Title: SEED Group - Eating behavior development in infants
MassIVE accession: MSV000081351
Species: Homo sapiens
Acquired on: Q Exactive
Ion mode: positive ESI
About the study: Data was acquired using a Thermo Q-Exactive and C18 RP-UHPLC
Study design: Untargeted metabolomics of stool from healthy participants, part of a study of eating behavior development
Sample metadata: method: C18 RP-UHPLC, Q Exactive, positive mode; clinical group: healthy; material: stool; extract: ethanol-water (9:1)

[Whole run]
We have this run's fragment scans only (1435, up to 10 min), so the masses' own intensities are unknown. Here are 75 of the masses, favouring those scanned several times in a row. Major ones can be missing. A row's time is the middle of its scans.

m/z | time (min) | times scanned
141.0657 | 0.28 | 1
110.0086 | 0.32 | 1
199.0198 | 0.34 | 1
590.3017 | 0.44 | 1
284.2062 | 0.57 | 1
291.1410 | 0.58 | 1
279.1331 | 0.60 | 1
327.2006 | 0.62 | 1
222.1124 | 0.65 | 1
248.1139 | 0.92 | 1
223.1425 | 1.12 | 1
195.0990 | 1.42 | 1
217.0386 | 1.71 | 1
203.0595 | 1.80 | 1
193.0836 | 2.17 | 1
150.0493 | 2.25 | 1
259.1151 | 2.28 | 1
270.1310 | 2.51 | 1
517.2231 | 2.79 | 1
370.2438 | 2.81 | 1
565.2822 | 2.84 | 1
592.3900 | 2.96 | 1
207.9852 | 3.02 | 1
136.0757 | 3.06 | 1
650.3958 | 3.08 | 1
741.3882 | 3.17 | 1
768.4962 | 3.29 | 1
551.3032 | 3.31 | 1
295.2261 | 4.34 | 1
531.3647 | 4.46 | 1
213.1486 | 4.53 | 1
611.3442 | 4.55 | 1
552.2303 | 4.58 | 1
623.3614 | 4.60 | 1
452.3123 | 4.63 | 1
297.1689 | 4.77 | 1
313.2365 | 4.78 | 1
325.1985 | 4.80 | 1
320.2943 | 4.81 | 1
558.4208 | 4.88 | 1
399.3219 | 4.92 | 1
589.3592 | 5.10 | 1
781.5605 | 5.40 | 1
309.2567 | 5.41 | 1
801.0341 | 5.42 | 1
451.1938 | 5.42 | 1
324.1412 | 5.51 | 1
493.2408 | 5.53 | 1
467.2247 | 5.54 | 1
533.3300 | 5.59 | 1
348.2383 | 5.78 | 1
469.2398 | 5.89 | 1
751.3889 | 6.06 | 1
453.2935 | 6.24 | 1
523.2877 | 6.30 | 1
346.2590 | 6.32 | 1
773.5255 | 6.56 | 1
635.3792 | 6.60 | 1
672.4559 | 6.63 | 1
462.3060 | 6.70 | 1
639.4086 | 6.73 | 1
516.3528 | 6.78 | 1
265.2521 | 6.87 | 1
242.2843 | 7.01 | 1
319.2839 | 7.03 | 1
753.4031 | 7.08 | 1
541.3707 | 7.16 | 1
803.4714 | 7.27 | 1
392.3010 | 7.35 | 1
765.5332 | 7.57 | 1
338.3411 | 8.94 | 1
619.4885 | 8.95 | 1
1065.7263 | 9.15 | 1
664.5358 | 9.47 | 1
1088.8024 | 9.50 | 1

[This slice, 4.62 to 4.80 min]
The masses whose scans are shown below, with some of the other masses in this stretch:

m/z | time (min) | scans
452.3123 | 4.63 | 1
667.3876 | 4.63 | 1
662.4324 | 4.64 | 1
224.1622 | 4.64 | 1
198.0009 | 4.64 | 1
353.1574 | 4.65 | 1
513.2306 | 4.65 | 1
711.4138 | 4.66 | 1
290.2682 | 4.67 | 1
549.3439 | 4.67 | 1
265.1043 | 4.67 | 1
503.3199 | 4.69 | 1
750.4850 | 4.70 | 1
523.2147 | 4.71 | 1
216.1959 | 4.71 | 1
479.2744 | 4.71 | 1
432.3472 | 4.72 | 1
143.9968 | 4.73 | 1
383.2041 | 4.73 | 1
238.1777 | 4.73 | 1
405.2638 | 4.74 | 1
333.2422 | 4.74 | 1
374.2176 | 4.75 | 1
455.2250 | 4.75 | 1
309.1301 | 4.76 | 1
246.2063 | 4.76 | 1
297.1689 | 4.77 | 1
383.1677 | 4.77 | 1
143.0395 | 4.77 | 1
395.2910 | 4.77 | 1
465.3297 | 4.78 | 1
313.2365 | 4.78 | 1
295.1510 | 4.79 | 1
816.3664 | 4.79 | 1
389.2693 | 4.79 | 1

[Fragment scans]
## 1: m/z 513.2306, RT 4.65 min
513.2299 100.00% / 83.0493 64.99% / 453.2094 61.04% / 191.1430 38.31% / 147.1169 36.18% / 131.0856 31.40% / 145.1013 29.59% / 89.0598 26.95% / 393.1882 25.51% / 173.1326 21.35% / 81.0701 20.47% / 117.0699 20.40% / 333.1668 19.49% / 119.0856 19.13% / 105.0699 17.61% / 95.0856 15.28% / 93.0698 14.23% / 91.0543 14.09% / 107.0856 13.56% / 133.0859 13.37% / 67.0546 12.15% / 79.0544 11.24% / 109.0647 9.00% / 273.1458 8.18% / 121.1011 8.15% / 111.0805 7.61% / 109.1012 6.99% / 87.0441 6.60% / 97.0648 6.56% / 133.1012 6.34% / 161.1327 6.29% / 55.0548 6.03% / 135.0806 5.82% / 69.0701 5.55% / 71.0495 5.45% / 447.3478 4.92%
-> Likely formula C23H38O11 ([M+Na]+, ion C23H38NaO11+). This ion alone may not settle the call. (p = 0.77).
Annotated peaks: 55.0548 = C4H7+ | 67.0546 = C5H7+ | 69.0701 = C5H9+ | 71.0495 = C4H7O+ | 79.0544 = C6H7+ | 81.0701 = C6H9+ | 83.0493 = C5H7O+ | 87.0441 = C4H7O2+ | 89.0598 = C4H9O2+ | 91.0543 = C7H7+ | 93.0698 = C7H9+ | 95.0856 = C7H11+ | 97.0648 = C6H9O+ | 105.0699 = C8H9+ | 107.0856 = C8H11+ | 109.0647 = C7H9O+ | 109.1012 = C8H13+ | 111.0805 = C7H11O+ | 117.0699 = C9H9+ | 119.0856 = C9H11+ | 121.1011 = C9H13+ | 131.0856 = C10H11+ | 135.0806 = C9H11O+ | 145.1013 = C11H13+ | 147.1169 = C11H15+ | 161.1327 = C12H17+ | 173.1326 = C13H17+ | 191.1430 = C13H19O+ | 273.1458 = C15H22NaO3+ | 333.1668 = C17H26NaO5+ | 393.1882 = C19H30NaO7+ | 453.2094 = C21H34NaO9+ loss of C2H4O2 | 513.2299 = C23H38NaO11+ (precursor)

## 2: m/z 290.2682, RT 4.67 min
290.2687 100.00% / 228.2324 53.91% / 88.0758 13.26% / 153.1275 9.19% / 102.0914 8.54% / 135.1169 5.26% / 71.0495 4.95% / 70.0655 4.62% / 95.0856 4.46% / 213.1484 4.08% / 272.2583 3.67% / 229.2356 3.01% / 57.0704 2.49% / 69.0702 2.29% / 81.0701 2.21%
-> Likely 2-[decyl-[2-(2-hydroxyethoxy)ethyl]amino]ethanol, CCCCCCCCCCN(CCO)CCOCCO or a close isomer (C16H35NO3, [M+H]+). (p = 0.73). Likely class: Organonitrogen compounds.
Annotated peaks: 57.0704 = C4H9+ | 69.0702 = C5H9+ | 70.0655 = C4H8N+ | 71.0495 = C4H7O+ | 81.0701 = C6H9+ | 88.0758 = C4H10NO+ | 95.0856 = C7H11+ | 102.0914 = C5H12NO+ | 135.1169 = C10H15+ | 153.1275 = C10H17O+ | 228.2324 = C14H30NO+ loss of C2H6O2 | 272.2583 = C16H34NO2+ loss of H2O | 290.2687 = C16H36NO3+ (precursor)

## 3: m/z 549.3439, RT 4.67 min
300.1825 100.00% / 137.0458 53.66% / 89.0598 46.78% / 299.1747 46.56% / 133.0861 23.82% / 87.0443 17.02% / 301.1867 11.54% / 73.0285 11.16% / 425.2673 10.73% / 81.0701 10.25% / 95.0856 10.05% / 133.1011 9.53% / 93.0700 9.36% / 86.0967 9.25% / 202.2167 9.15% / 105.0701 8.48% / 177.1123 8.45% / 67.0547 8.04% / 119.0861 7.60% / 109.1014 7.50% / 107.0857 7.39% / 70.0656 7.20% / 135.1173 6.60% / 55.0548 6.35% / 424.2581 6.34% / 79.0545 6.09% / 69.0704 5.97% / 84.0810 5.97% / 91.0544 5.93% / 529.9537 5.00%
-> Small ions: 137.0458 C5H5N4O+, 135.1173 C10H15+, 119.0861 C9H11+, 109.1014 C8H13+, 107.0857 C8H11+, 105.0701 C8H9+, 95.0856 C7H11+, 93.0700 C7H9+, 91.0544 C7H7+, 89.0598 C4H9O2+, 87.0443 C4H7O2+, 86.0967 C5H12N+, 84.0810 C5H10N+, 81.0701 C6H9+, 79.0545 C6H7+, 73.0285 C3H5O2+, 70.0656 C4H8N+, 69.0704 C5H9+, 67.0547 C5H7+, 55.0548 C4H7+. Often a marker: 89.0598 (polyethylene glycol unit); isomers are possible. No confident formula. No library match.

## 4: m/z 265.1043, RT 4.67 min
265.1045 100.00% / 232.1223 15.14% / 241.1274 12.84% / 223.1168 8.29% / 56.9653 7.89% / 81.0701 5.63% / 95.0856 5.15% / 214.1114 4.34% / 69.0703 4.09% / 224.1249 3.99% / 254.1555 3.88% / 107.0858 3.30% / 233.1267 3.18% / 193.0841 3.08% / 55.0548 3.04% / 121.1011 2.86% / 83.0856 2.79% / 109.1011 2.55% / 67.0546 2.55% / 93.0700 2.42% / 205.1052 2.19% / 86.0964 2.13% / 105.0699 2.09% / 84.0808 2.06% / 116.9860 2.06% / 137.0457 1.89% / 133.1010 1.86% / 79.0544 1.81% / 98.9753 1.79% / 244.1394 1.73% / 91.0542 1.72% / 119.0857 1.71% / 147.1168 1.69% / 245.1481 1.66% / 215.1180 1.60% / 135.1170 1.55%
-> Small ions: 135.1170 C10H15+, 121.1011 C9H13+, 119.0857 C9H11+, 109.1011 C8H13+, 107.0858 C8H11+, 105.0699 C8H9+, 95.0856 C7H11+, 93.0700 C7H9+, 91.0542 C7H7+, 86.0964 C5H12N+, 84.0808 C5H10N+, 83.0856 C6H11+, 81.0701 C6H9+, 79.0544 C6H7+, 69.0703 C5H9+, 67.0546 C5H7+, 55.0548 C4H7+. No confident formula. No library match.

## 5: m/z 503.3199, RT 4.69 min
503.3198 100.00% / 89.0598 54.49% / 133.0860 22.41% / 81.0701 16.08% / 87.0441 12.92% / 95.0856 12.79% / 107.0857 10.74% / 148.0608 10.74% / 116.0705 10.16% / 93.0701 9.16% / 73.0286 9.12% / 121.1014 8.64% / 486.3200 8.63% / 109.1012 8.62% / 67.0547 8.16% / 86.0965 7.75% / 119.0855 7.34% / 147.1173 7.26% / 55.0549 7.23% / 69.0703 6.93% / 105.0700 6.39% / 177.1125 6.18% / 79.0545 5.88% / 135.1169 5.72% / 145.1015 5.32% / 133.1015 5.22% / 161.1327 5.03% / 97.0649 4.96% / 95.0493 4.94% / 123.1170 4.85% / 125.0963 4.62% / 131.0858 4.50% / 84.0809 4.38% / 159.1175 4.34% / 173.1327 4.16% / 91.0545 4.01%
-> Small ions: 173.1327 C13H17+, 161.1327 C12H17+, 159.1175 C12H15+, 147.1173 C11H15+, 145.1015 C11H13+, 135.1169 C10H15+, 131.0858 C10H11+, 125.0963 C8H13O+, 123.1170 C9H15+, 121.1014 C9H13+, 119.0855 C9H11+, 116.0705 C5H10NO2+, 109.1012 C8H13+, 107.0857 C8H11+, 105.0700 C8H9+, 97.0649 C6H9O+, 95.0856 C7H11+, 95.0493 C6H7O+, 93.0701 C7H9+, 91.0545 C7H7+, 89.0598 C4H9O2+, 87.0441 C4H7O2+, 86.0965 C5H12N+, 84.0809 C5H10N+, 81.0701 C6H9+, 79.0545 C6H7+, 73.0286 C3H5O2+, 69.0703 C5H9+, 67.0547 C5H7+, 55.0549 C4H7+. Often a marker: 89.0598 (polyethylene glycol unit); isomers are possible. No confident formula. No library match.

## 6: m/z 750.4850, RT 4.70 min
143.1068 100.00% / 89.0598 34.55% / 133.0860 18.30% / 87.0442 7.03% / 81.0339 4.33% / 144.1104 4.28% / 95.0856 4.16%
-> Likely formula C34H68O16 ([M+NH4]+, ion C34H72NO16+). (p = 0.88).
Structure candidates for C34H68O16 [M+NH4]+, most likely first: CCCCCC(=O)OCCOCCOCCOCCOCCOCCOCCOCCOCCOCCOCCOCCOCCOCCO (in silico), p=20% | something else, p=80%
Annotated peaks: 81.0339 = C5H5O+ | 87.0442 = C4H7O2+ | 89.0598 = C4H9O2+ | 95.0856 = C7H11+ | 143.1068 = C8H15O2+

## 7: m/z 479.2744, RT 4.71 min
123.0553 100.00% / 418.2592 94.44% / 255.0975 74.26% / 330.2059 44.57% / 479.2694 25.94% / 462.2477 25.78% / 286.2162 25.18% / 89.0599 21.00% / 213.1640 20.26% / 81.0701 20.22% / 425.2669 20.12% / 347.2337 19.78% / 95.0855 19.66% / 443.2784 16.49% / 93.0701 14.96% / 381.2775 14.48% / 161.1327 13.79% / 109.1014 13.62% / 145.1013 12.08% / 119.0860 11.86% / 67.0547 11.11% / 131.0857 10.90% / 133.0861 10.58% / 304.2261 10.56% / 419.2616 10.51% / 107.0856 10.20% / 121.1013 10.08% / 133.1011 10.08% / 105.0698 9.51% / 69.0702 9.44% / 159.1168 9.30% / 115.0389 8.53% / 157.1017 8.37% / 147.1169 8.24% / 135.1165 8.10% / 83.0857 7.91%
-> Best ion formula, uncertain: C25H39N2O7+. (p = 0.88).
Annotated peaks: 67.0547 = C5H7+ | 69.0702 = C5H9+ | 81.0701 = C6H9+ | 83.0857 = C6H11+ | 93.0701 = C7H9+ | 95.0855 = C7H11+ | 105.0698 = C8H9+ | 107.0856 = C8H11+ | 109.1014 = C8H13+ | 115.0389 = C5H7O3+ | 119.0860 = C9H11+ | 121.1013 = C9H13+ | 123.0553 = C6H7N2O+ | 131.0857 = C10H11+ | 135.1165 = C10H15+ | 145.1013 = C11H13+ | 147.1169 = C11H15+ | 157.1017 = C12H13+ | 159.1168 = C12H15+ | 161.1327 = C12H17+ | 213.1640 = C16H21+ | 255.0975 = C11H15N2O5+ | 286.2162 = C19H28NO+ | 304.2261 = C19H30NO2+ | 330.2059 = C20H28NO3+ | 347.2337 = C20H31N2O3+ | 418.2592 = C24H36NO5+ loss of CH3NO2 | 425.2669 = C22H37N2O6+ loss of C3H2O | 462.2477 = C25H36NO7+ loss of NH3

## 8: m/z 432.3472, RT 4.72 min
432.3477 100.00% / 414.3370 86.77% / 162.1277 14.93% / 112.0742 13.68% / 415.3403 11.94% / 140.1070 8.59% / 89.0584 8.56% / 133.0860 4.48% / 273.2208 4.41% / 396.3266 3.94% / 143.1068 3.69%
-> Tentatively CC1CNC2C(C)C3C(CC4C5CCC6CC(O)CCC6(C)C5CCC43C)OC2(O)C1 or a related isomer (C27H45NO3, [M+H]+). (p = 0.50). Likely class: Steroids and steroid derivatives.
Structure candidates for C27H45NO3 [M+H]+, most likely first: CC1CNC2C(C)C3C(CC4C5CCC6CC(O)CCC6(C)C5CCC43C)OC2(O)C1, p=35% | CC1CNC2(CC1O)OC1CC3C4CCC5CC(O)CCC5(C)C4CCC3(C)C1C2C, p=6% | Peimine, CC1CCC2N(C1)CC1C3CC4C(CC(O)C5CC(O)CCC54C)C3CCC1C2(C)O, p=3% | something else, p=56%
Annotated peaks: 140.1070 = C8H14NO+ | 143.1068 = C8H15O2+ | 162.1277 = C11H16N+ | 273.2208 = C19H29O+ | 396.3266 = C27H42NO+ loss of 2 H2O | 414.3370 = C27H44NO2+ loss of H2O | 432.3477 = C27H46NO3+ (precursor)

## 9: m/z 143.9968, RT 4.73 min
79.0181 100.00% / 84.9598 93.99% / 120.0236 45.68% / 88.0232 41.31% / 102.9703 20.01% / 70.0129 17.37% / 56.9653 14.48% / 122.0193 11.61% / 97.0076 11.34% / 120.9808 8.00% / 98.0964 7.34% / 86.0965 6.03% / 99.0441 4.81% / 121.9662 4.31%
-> Small ions: 79.0181 C5H3O+. No confident formula. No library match.

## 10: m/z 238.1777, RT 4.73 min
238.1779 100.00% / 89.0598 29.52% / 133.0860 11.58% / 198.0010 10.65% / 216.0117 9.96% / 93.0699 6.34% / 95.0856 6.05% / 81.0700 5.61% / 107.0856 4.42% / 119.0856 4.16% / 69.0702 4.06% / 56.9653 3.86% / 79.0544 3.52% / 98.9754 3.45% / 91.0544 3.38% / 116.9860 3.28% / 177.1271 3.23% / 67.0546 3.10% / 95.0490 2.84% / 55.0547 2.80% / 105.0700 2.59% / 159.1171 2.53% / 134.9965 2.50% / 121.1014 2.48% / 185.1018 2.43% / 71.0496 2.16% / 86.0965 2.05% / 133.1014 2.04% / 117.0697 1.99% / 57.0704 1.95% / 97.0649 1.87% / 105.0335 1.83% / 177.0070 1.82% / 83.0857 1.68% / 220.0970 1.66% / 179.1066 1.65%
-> Likely formula C12H25NO2 ([M+Na]+, ion C12H25NNaO2+). This ion alone may not settle the call. (p = 0.85).
Annotated peaks: 55.0547 = C4H7+ | 57.0704 = C4H9+ | 67.0546 = C5H7+ | 69.0702 = C5H9+ | 71.0496 = C4H7O+ | 79.0544 = C6H7+ | 81.0700 = C6H9+ | 83.0857 = C6H11+ | 86.0965 = C5H12N+ | 91.0544 = C7H7+ | 93.0699 = C7H9+ | 95.0490 = C6H7O+ | 95.0856 = C7H11+ | 97.0649 = C6H9O+ | 105.0700 = C8H9+ | 107.0856 = C8H11+ | 119.0856 = C9H11+ | 121.1014 = C9H13+ | 238.1779 = C12H25NNaO2+ (precursor)

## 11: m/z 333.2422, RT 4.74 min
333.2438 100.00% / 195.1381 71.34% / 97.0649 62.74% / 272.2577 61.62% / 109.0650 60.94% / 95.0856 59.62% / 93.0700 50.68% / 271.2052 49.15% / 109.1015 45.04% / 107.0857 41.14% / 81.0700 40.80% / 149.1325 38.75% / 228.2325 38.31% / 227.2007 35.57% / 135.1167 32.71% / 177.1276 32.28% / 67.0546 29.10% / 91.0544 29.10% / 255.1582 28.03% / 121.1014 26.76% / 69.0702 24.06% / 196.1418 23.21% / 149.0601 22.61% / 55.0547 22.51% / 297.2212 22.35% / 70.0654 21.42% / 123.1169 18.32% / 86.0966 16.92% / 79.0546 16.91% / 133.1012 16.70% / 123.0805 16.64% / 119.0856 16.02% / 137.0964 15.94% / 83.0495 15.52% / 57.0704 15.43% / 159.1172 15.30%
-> Neutral losses: 2 H2O to 297.2212. Small ions: 159.1172 C12H15+, 149.1325 C11H17+, 137.0964 C9H13O+, 135.1167 C10H15+, 123.1169 C9H15+, 123.0805 C8H11O+, 121.1014 C9H13+, 119.0856 C9H11+, 109.1015 C8H13+, 109.0650 C7H9O+, 107.0857 C8H11+, 97.0649 C6H9O+, 95.0856 C7H11+, 93.0700 C7H9+, 91.0544 C7H7+, 86.0966 C5H12N+, 83.0495 C5H7O+, 81.0700 C6H9+, 79.0546 C6H7+, 70.0654 C4H8N+, 69.0702 C5H9+, 67.0546 C5H7+, 57.0704 C4H9+, 55.0547 C4H7+. Often a marker: 91.0544 (benzyl or tropylium), 86.0966 (leucine or isoleucine immonium), 70.0654 (proline immonium); isomers are possible. No confident formula. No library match.

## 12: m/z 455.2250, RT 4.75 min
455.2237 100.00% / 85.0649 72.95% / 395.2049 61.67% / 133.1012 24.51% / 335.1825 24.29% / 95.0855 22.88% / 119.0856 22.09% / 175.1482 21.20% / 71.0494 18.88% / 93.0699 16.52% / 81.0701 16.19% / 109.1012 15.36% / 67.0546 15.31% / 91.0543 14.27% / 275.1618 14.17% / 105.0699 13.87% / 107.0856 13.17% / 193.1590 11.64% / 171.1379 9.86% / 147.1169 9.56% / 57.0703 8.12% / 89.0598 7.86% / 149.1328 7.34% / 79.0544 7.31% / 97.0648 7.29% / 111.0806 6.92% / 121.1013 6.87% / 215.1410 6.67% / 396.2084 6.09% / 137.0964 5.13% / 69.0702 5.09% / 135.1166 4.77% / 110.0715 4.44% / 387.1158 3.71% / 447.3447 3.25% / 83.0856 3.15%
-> Likely formula C21H36O9 ([M+Na]+, ion C21H36NaO9+). (p = 0.78).
Annotated peaks: 57.0703 = C4H9+ | 67.0546 = C5H7+ | 69.0702 = C5H9+ | 71.0494 = C4H7O+ | 79.0544 = C6H7+ | 81.0701 = C6H9+ | 83.0856 = C6H11+ | 85.0649 = C5H9O+ | 89.0598 = C4H9O2+ | 91.0543 = C7H7+ | 93.0699 = C7H9+ | 95.0855 = C7H11+ | 97.0648 = C6H9O+ | 105.0699 = C8H9+ | 107.0856 = C8H11+ | 109.1012 = C8H13+ | 111.0806 = C7H11O+ | 119.0856 = C9H11+ | 121.1013 = C9H13+ | 135.1166 = C10H15+ | 137.0964 = C9H13O+ | 147.1169 = C11H15+ | 149.1328 = C11H17+ | 171.1379 = C10H19O2+ | 175.1482 = C13H19+ | 193.1590 = C13H21O+ | 215.1410 = C13H20NaO+ | 275.1618 = C15H24NaO3+ | 335.1825 = C17H28NaO5+ | 395.2049 = C19H32NaO7+ loss of C2H4O2 | 455.2237 = C21H36NaO9+ (precursor)

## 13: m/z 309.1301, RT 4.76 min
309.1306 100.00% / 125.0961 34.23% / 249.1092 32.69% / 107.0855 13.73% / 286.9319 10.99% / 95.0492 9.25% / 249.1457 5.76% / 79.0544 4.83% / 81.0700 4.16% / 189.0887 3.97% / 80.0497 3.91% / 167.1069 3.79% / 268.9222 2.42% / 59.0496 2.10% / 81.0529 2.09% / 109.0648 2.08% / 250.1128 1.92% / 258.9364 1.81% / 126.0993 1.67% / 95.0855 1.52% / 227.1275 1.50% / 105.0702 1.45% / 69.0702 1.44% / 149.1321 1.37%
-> Likely formula C14H22O6 ([M+Na]+, ion C14H22NaO6+). A better scan would help confirm this. (p = 0.72).
Annotated peaks: 59.0496 = C3H7O+ | 69.0702 = C5H9+ | 79.0544 = C6H7+ | 81.0700 = C6H9+ | 95.0492 = C6H7O+ | 95.0855 = C7H11+ | 105.0702 = C8H9+ | 107.0855 = C8H11+ | 109.0648 = C7H9O+ | 125.0961 = C8H13O+ | 149.1321 = C11H17+ | 167.1069 = C10H15O2+ | 189.0887 = C10H14NaO2+ | 227.1275 = C12H19O4+ loss of C2H3NaO2 | 249.1092 = C12H18NaO4+ loss of C2H4O2 | 309.1306 = C14H22NaO6+ (precursor)

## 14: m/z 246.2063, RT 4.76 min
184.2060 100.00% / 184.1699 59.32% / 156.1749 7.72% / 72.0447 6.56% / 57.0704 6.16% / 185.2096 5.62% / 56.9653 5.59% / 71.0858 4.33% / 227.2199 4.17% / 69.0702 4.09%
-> Likely formula C13H27NO3 ([M+H]+, ion C13H28NO3+). (p = 0.89).
Structure candidates for C13H27NO3 [M+H]+, most likely first: CCCCCCCCN(C=O)CCOCCO (in silico), p=14% | N-[2-(2-hydroxyethoxy)ethyl]nonanamide, CCCCCCCCC(=O)NCCOCCO, p=8% | something else, p=78%
Annotated peaks: 57.0704 = C4H9+ | 69.0702 = C5H9+ | 71.0858 = C5H11+ | 72.0447 = C3H6NO+ | 156.1749 = C10H22N+ loss of C3H6O3 | 184.1699 = C11H22NO+ loss of C2H6O2 | 184.2060 = C12H26N+ loss of CH2O3

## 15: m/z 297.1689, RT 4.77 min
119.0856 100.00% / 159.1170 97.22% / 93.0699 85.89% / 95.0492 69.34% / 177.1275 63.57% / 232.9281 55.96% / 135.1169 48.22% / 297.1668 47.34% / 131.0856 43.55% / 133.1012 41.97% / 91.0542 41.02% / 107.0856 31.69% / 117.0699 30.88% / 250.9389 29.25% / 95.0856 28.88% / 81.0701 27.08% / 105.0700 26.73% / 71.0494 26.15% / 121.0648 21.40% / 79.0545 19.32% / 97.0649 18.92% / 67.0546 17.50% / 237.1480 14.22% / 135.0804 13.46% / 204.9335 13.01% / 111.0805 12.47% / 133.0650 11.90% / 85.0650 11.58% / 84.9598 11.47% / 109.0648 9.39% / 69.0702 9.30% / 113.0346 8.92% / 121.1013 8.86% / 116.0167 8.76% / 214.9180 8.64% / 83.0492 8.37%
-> Neutral losses: C2H4O2 to 237.1480, C6H10O5 to 135.1169. Candidate ion formulas, none certain: C16H25O5+ 0.58. Assuming C16H25O5+: assigned ions: 237.1480 C14H21O3+, 177.1275 C12H17O+, 159.1170 C12H15+, 135.1169 C10H15+, 135.0804 C9H11O+, 133.0650 C9H9O+, 131.0856 C10H11+, 121.1013 C9H13+, 121.0648 C8H9O+, 119.0856 C9H11+, 117.0699 C9H9+, 111.0805 C7H11O+, 109.0648 C7H9O+, 107.0856 C8H11+, 105.0700 C8H9+, 97.0649 C6H9O+, 95.0856 C7H11+, 95.0492 C6H7O+, 93.0699 C7H9+, 91.0542 C7H7+, 85.0650 C5H9O+, 83.0492 C5H7O+, 81.0701 C6H9+, 79.0545 C6H7+, 71.0494 C4H7O+, 69.0702 C5H9+, 67.0546 C5H7+. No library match. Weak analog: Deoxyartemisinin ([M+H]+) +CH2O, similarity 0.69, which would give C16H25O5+.

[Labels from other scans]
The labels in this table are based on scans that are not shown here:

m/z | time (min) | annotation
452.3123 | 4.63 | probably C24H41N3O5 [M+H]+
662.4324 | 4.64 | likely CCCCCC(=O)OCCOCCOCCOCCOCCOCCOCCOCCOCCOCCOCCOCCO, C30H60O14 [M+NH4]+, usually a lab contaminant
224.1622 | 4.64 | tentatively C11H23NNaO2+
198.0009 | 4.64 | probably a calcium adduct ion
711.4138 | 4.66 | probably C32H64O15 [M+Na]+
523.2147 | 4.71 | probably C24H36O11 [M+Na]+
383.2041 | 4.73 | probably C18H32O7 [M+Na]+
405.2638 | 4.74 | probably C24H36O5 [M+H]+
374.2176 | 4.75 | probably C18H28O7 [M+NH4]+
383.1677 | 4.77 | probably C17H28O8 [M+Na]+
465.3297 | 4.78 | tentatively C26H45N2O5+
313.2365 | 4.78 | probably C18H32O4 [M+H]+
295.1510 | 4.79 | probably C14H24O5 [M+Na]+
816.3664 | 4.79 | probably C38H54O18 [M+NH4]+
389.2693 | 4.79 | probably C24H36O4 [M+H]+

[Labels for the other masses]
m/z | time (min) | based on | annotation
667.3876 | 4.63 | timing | probably [M+Na]+ of the molecule that gives 662.4324 (C30H60O14), usually a lab contaminant
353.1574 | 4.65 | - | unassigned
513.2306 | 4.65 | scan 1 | probably C23H38O11 [M+Na]+
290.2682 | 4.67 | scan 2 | likely 2-[decyl-[2-(2-hydroxyethoxy)ethyl]amino]ethanol or an isomer, C16H35NO3 [M+H]+, usually a lab contaminant
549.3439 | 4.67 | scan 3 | unassigned
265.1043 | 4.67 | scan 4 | unassigned
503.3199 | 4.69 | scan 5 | unassigned
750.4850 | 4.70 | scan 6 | probably C34H68O16 [M+NH4]+
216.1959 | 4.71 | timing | probably [M+H]+ of the molecule that gives 238.1777 (C12H25NO2)
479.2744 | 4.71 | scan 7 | tentatively C25H39N2O7+
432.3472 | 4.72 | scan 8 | tentatively CC1CNC2C(C)C3C(CC4C5CCC6CC(O)CCC6(C)C5CCC43C)OC2(O)C1 or an isomer, C27H45NO3 [M+H]+
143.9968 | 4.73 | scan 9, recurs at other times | unassigned (perhaps background, or a peak's tail)
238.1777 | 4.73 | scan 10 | probably C12H25NO2 [M+Na]+
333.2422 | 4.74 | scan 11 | unassigned
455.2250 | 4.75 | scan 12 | probably C21H36O9 [M+Na]+
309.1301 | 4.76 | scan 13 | probably C14H22O6 [M+Na]+
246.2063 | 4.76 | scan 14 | probably C13H27NO3 [M+H]+
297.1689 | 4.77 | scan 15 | unassigned
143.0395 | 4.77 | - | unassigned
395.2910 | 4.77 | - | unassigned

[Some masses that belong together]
- At 4.64 min, 2 masses probably come from one molecule, likely CCCCCC(=O)OCCOCCOCCOCCOCCOCCOCCOCCOCCOCCOCCOCCO (C30H60O14), usually a lab contaminant: 662.4324 [M+NH4]+ and 667.3876 [M+Na]+.
- At 4.73 min, 2 masses probably come from one molecule, C12H25NO2: 238.1777 [M+Na]+ and 216.1959 [M+H]+.